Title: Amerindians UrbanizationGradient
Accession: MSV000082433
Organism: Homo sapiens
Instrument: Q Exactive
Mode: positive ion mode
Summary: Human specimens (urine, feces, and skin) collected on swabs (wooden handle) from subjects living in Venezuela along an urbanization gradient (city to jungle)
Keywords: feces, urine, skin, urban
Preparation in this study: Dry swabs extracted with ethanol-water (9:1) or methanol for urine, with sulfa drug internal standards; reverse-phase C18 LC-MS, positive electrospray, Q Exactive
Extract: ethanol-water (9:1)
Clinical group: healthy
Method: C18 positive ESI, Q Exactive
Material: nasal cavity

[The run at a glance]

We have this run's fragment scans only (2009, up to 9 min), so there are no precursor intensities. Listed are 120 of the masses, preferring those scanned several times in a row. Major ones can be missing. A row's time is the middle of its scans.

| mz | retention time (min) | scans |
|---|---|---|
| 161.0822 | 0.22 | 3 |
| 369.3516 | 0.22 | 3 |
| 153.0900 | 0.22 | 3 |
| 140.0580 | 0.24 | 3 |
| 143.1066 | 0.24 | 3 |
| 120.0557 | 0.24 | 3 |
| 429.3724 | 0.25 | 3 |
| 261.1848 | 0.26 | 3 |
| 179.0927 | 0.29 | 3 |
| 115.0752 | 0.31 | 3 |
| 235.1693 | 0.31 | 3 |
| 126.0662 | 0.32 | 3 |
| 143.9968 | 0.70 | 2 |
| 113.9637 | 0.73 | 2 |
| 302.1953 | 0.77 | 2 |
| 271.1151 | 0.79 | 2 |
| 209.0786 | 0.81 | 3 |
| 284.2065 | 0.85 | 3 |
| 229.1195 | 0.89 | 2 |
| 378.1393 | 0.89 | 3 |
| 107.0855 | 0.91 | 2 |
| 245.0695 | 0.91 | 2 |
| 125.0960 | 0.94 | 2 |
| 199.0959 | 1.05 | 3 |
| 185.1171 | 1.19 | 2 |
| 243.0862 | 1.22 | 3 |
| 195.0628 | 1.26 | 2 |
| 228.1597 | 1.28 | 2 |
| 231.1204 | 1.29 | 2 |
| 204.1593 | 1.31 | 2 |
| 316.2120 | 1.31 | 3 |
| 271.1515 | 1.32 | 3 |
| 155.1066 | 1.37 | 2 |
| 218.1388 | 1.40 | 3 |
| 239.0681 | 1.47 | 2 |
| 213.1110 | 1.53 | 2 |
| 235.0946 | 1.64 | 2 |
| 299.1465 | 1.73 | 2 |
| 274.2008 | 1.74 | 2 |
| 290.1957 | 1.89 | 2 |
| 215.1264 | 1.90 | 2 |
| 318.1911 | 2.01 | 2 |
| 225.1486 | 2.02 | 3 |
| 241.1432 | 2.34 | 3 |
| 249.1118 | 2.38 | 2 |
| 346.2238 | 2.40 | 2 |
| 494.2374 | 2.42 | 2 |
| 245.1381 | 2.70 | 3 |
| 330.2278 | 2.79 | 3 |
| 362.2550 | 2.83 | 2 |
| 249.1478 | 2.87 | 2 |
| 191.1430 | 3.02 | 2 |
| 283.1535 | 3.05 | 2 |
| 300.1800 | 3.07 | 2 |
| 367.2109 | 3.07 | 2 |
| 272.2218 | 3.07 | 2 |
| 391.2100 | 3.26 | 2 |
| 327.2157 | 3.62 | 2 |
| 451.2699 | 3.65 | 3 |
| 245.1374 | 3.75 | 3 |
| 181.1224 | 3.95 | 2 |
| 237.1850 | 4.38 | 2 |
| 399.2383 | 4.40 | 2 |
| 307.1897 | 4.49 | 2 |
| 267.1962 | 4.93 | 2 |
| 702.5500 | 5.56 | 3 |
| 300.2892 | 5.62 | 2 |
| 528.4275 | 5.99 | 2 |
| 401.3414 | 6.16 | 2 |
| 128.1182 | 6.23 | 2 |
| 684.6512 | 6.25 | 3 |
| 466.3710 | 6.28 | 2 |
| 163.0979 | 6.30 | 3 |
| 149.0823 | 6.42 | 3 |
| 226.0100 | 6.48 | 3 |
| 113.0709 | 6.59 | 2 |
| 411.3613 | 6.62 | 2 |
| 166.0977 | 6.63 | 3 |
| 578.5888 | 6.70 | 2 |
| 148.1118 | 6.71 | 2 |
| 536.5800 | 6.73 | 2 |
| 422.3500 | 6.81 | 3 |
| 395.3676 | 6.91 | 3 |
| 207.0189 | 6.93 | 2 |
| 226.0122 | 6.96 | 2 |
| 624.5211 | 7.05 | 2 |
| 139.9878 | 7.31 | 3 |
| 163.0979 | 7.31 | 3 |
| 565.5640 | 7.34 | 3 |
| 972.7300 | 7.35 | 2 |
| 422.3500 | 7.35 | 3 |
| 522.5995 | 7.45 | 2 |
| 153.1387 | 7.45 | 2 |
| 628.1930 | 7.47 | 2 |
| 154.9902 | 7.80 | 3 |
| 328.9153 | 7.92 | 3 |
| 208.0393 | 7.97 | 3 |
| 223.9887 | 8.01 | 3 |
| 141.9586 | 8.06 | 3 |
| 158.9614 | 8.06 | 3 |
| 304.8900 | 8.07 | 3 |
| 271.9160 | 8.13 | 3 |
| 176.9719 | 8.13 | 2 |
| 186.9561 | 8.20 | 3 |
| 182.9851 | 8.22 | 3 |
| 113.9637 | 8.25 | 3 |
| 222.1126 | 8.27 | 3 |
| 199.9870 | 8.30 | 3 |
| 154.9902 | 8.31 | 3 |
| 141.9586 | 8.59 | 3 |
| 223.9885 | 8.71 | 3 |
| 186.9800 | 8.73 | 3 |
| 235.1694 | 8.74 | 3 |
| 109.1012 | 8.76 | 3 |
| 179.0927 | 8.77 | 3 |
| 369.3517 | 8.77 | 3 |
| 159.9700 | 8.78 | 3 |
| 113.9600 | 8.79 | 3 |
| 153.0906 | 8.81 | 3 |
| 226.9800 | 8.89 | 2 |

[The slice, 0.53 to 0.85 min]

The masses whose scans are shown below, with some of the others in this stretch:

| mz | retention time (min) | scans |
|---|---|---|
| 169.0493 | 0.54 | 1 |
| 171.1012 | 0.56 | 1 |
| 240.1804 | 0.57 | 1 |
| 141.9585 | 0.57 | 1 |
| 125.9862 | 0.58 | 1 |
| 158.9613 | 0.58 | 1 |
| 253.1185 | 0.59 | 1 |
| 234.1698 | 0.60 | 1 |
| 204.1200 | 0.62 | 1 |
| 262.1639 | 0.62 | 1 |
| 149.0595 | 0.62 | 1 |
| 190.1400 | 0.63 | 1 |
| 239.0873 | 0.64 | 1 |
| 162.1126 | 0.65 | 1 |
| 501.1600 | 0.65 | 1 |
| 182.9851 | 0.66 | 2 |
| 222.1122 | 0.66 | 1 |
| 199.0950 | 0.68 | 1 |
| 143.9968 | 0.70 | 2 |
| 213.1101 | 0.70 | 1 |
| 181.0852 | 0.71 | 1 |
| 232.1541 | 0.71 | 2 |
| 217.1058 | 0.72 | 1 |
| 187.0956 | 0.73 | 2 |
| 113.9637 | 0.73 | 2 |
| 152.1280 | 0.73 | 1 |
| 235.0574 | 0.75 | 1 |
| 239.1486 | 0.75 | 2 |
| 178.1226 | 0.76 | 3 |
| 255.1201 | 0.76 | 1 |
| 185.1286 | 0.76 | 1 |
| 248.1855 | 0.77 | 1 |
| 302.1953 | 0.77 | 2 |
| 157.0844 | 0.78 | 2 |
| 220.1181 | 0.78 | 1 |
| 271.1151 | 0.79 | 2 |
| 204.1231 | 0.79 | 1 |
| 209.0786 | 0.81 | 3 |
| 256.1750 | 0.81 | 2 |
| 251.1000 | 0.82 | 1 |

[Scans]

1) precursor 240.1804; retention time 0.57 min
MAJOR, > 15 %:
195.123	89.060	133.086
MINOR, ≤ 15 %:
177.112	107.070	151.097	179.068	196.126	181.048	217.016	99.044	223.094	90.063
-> Likely 3,6,9,12-Tetraoxatetradecan-1-ol, CCOCCOCCOCCOCCO (C10H22O5, [M+NH4]+). (p = 0.73).
Ranked candidates for C10H22O5 [M+NH4]+: 3,6,9,12-Tetraoxatetradecan-1-ol, CCOCCOCCOCCOCCO (0.73); something else (0.27)
Peaks: m/z 195.123 C8H19O5+ loss of C2H7N; m/z 177.112 C8H17O4+; m/z 151.097 C6H15O4+ (*OCCOCCOCCO); m/z 107.070 C4H11O3+ (*OCCOCCO); m/z 89.060 C4H9O2+

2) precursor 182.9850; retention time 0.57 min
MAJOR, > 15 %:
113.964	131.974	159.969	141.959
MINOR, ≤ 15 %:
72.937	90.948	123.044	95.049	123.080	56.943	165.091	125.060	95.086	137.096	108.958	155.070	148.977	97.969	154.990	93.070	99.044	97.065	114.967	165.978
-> Likely inorganic or metal-containing ion. (p = 0.80)

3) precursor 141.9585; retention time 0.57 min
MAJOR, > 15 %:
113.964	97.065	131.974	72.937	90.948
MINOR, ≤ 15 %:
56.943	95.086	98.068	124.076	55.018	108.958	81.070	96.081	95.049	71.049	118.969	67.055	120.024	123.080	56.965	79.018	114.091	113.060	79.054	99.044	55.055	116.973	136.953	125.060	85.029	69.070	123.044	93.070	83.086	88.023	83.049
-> Reads as iron adduct ion (FeC3H4NO2+). (p = 0.97)

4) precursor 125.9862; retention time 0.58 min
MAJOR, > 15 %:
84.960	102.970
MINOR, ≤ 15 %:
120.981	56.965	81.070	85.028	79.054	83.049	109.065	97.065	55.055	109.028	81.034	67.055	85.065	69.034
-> Reads as calcium adduct ion (CaC3H4NO2+). (p = 0.65)

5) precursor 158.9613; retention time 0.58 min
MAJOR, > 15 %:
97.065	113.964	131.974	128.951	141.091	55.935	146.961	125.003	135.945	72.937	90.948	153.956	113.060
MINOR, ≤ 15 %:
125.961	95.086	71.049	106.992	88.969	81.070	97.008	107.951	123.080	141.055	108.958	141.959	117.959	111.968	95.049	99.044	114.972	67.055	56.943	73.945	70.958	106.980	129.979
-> Likely salt cluster ion. (p = 0.80)

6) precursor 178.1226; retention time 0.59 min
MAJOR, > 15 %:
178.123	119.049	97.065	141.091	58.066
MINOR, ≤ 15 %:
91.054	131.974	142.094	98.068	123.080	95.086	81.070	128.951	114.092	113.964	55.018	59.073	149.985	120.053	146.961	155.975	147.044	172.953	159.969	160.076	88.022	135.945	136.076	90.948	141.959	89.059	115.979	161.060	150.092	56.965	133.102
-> [M]+ of C11H16NO; best candidate, uncertain: trimethyl(phenacyl)azanium, C[N+](C)(C)CC(=O)c1ccccc1. (p = 0.69).
Ranked candidates for C11H16NO [M]+: trimethyl(phenacyl)azanium, C[N+](C)(C)CC(=O)c1ccccc1 (0.69); something else (0.31)
Peaks: m/z 178.123 C11H16NO+ precursor; m/z 119.049 C8H7O+ loss of C3H9N; m/z 97.065 C6H9O+ loss of C5H7N; m/z 95.086 C7H11+ loss of C4H5NO; m/z 91.054 C7H7+ loss of C4H9NO; m/z 58.066 C3H8N+

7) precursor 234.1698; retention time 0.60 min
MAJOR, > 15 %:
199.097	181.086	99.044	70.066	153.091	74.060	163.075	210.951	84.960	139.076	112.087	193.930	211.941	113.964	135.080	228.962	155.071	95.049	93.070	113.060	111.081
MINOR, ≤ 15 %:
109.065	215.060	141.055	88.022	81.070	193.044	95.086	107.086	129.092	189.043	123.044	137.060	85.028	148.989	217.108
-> Best ion formula, uncertain: C11H24NO4+. A better scan would help confirm this.

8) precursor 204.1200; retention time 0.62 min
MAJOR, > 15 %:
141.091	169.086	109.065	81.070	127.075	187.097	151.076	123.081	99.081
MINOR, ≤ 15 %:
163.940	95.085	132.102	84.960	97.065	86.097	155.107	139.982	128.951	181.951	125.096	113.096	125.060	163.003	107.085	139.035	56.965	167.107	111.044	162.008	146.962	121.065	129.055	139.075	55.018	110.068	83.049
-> Small ions: 132.102 C6H14NO2+.

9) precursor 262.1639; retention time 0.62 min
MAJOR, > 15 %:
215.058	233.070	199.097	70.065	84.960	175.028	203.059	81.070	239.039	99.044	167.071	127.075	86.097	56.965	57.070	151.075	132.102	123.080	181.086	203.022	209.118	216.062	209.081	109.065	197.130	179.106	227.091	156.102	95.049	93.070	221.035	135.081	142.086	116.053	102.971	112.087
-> Best ion formula, uncertain: C12H24NO5+.

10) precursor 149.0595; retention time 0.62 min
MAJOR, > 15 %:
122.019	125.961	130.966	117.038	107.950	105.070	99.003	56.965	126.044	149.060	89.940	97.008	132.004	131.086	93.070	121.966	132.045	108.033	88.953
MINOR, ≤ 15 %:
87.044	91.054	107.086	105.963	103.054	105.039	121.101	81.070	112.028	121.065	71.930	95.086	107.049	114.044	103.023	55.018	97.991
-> Best ion formula, uncertain: C9H9O2+. Much of the strong signal is not assigned to this ion.

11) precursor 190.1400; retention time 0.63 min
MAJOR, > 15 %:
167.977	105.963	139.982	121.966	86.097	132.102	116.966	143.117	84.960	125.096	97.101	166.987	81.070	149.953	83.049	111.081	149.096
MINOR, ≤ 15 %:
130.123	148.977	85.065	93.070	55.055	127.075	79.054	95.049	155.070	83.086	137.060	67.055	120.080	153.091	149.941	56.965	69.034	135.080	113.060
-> Unknown.

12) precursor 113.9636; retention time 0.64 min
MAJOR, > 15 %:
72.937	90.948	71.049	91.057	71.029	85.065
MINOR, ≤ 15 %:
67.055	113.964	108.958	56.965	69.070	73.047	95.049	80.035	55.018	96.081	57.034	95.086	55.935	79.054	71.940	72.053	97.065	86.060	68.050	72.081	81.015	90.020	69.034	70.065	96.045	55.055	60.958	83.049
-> No annotation.

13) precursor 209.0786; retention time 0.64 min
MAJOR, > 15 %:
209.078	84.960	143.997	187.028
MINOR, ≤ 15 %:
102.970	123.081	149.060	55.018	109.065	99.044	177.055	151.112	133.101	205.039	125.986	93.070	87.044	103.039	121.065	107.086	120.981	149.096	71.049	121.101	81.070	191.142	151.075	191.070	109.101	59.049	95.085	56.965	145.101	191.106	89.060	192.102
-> The ion is C9H14NaO4+. Another ion of the same compound would help confirm this.

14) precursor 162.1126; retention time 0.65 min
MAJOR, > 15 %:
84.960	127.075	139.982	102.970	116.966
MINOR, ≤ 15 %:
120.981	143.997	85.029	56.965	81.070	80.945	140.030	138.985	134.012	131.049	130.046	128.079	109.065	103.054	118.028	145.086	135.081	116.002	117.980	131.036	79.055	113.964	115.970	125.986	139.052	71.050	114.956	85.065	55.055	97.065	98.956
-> Ion C7H16NO3+, likely [M+NH4]+ of C7H12O3; structure open. Much of the strong signal is not assigned to this ion.

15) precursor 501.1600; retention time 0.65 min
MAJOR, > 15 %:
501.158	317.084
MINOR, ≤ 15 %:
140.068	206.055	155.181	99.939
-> Ion C20H30NaO13+, likely [M+Na]+ of C20H30O13; structure open. A better scan would help confirm this. (p = 0.86).
Peaks: m/z 501.158 C20H30NaO13+ precursor; m/z 317.084 C11H18NaO9+; m/z 206.055 C9H11NaO4+•; m/z 155.181 C11H23+

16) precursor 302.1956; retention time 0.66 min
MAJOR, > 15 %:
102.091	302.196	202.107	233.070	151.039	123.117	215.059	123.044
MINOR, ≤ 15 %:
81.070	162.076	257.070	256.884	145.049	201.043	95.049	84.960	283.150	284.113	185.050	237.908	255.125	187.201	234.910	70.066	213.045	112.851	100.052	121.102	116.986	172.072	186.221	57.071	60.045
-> Ion C15H28NO5+, likely [M+H]+ of C15H27NO5; structure open. (p = 0.72).
Ranked candidates for C15H27NO5 [M+H]+: CC1(C)CC(OC(=O)CCC(=O)O)CC(C)(C)N1CCO (0.23); CC1(C)CC(O)CC(C)(C)N1C(CCCC(=O)O)C(=O)O (in silico) (0.03); something else (0.74)
Peaks: m/z 302.196 C15H28NO5+ precursor; m/z 202.107 C9H16NO4+; m/z 162.076 C6H12NO4+; m/z 151.039 C8H7O3+; m/z 145.049 C6H9O4+; m/z 123.117 C9H15+; m/z 123.044 C7H7O2+; m/z 102.091 C5H12NO+; m/z 95.049 C6H7O+; m/z 81.070 C6H9+; m/z 70.066 C4H8N+; m/z 57.071 C4H9+

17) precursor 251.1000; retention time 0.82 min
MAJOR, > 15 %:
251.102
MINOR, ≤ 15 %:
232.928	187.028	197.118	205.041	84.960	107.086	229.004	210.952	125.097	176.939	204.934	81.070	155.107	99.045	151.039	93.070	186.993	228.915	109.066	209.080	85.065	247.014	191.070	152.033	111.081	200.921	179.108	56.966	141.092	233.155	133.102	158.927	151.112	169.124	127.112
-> The ion is C10H16N2NaO4+. Another ion of the same compound would help confirm this.

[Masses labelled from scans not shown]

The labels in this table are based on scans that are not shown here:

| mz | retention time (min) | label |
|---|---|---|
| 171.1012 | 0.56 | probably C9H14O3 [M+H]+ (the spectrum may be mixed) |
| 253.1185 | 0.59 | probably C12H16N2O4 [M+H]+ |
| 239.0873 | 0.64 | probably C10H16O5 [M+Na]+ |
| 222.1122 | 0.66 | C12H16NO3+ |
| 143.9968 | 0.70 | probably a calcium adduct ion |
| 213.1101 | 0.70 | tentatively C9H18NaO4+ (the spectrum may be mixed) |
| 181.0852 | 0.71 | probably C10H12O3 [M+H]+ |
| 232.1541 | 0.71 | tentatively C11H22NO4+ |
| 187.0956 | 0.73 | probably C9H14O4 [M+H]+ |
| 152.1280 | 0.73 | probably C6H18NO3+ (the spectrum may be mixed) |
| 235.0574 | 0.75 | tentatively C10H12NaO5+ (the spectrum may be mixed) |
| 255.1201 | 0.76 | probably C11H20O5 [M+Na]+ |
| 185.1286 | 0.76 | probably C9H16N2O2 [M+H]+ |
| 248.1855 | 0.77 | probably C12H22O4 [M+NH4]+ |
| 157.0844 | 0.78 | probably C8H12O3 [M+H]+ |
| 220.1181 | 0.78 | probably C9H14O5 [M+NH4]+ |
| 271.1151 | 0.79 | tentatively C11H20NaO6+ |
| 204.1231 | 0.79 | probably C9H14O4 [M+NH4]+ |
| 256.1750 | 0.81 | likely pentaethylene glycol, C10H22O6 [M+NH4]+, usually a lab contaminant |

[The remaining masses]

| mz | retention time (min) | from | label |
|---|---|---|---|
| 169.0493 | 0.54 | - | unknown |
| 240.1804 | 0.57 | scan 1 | likely 3,6,9,12-Tetraoxatetradecan-1-ol, C10H22O5 [M+NH4]+, usually a lab contaminant |
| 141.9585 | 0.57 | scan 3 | probably an iron adduct ion |
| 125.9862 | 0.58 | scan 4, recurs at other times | probably a calcium adduct ion (perhaps background, or a peak's tail) |
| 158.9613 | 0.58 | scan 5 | probably a salt cluster ion |
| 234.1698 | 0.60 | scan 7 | tentatively C11H24NO4+ |
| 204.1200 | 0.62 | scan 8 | unknown |
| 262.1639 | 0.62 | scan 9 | tentatively C12H24NO5+ |
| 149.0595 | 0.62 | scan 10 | tentatively C9H9O2+ (the spectrum may be mixed) |
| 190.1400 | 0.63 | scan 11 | unknown |
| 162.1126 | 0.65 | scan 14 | probably C7H12O3 [M+NH4]+ (the spectrum may be mixed) |
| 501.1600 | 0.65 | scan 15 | probably C20H30O13 [M+Na]+ |
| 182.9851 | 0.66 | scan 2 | probably an inorganic or metal-containing ion |
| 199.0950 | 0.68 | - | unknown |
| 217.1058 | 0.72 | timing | probably [M+H]+ of the molecule that gives 239.0873 (C10H16O5) |
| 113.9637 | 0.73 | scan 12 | unknown |
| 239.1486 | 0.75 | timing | probably [M+H]+ of the molecule that gives 256.1750 (likely pentaethylene glycol), usually a lab contaminant |
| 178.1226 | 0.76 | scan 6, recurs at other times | tentatively trimethyl(phenacyl)azanium, C11H16NO [M]+ (perhaps background, or a peak's tail) |
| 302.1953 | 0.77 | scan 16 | probably C15H27NO5 [M+H]+ |
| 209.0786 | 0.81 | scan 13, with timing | probably [M+Na]+ of the molecule that gives 204.1231 (C9H14O4) |
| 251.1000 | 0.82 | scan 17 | probably C10H16N2NaO4+ |

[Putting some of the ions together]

- At 0.64 min, 2 masses probably come from one molecule, C10H16O5: 239.0873 [M+Na]+ and 217.1058 [M+H]+.
- At 0.79 min, 2 masses probably come from one molecule, C9H14O4: 204.1231 [M+NH4]+ and 209.0786 [M+Na]+.
- At 0.81 min, 2 masses probably come from one molecule, likely pentaethylene glycol (C10H22O6), usually a lab contaminant: 256.1750 [M+NH4]+ and 239.1486 [M+H]+.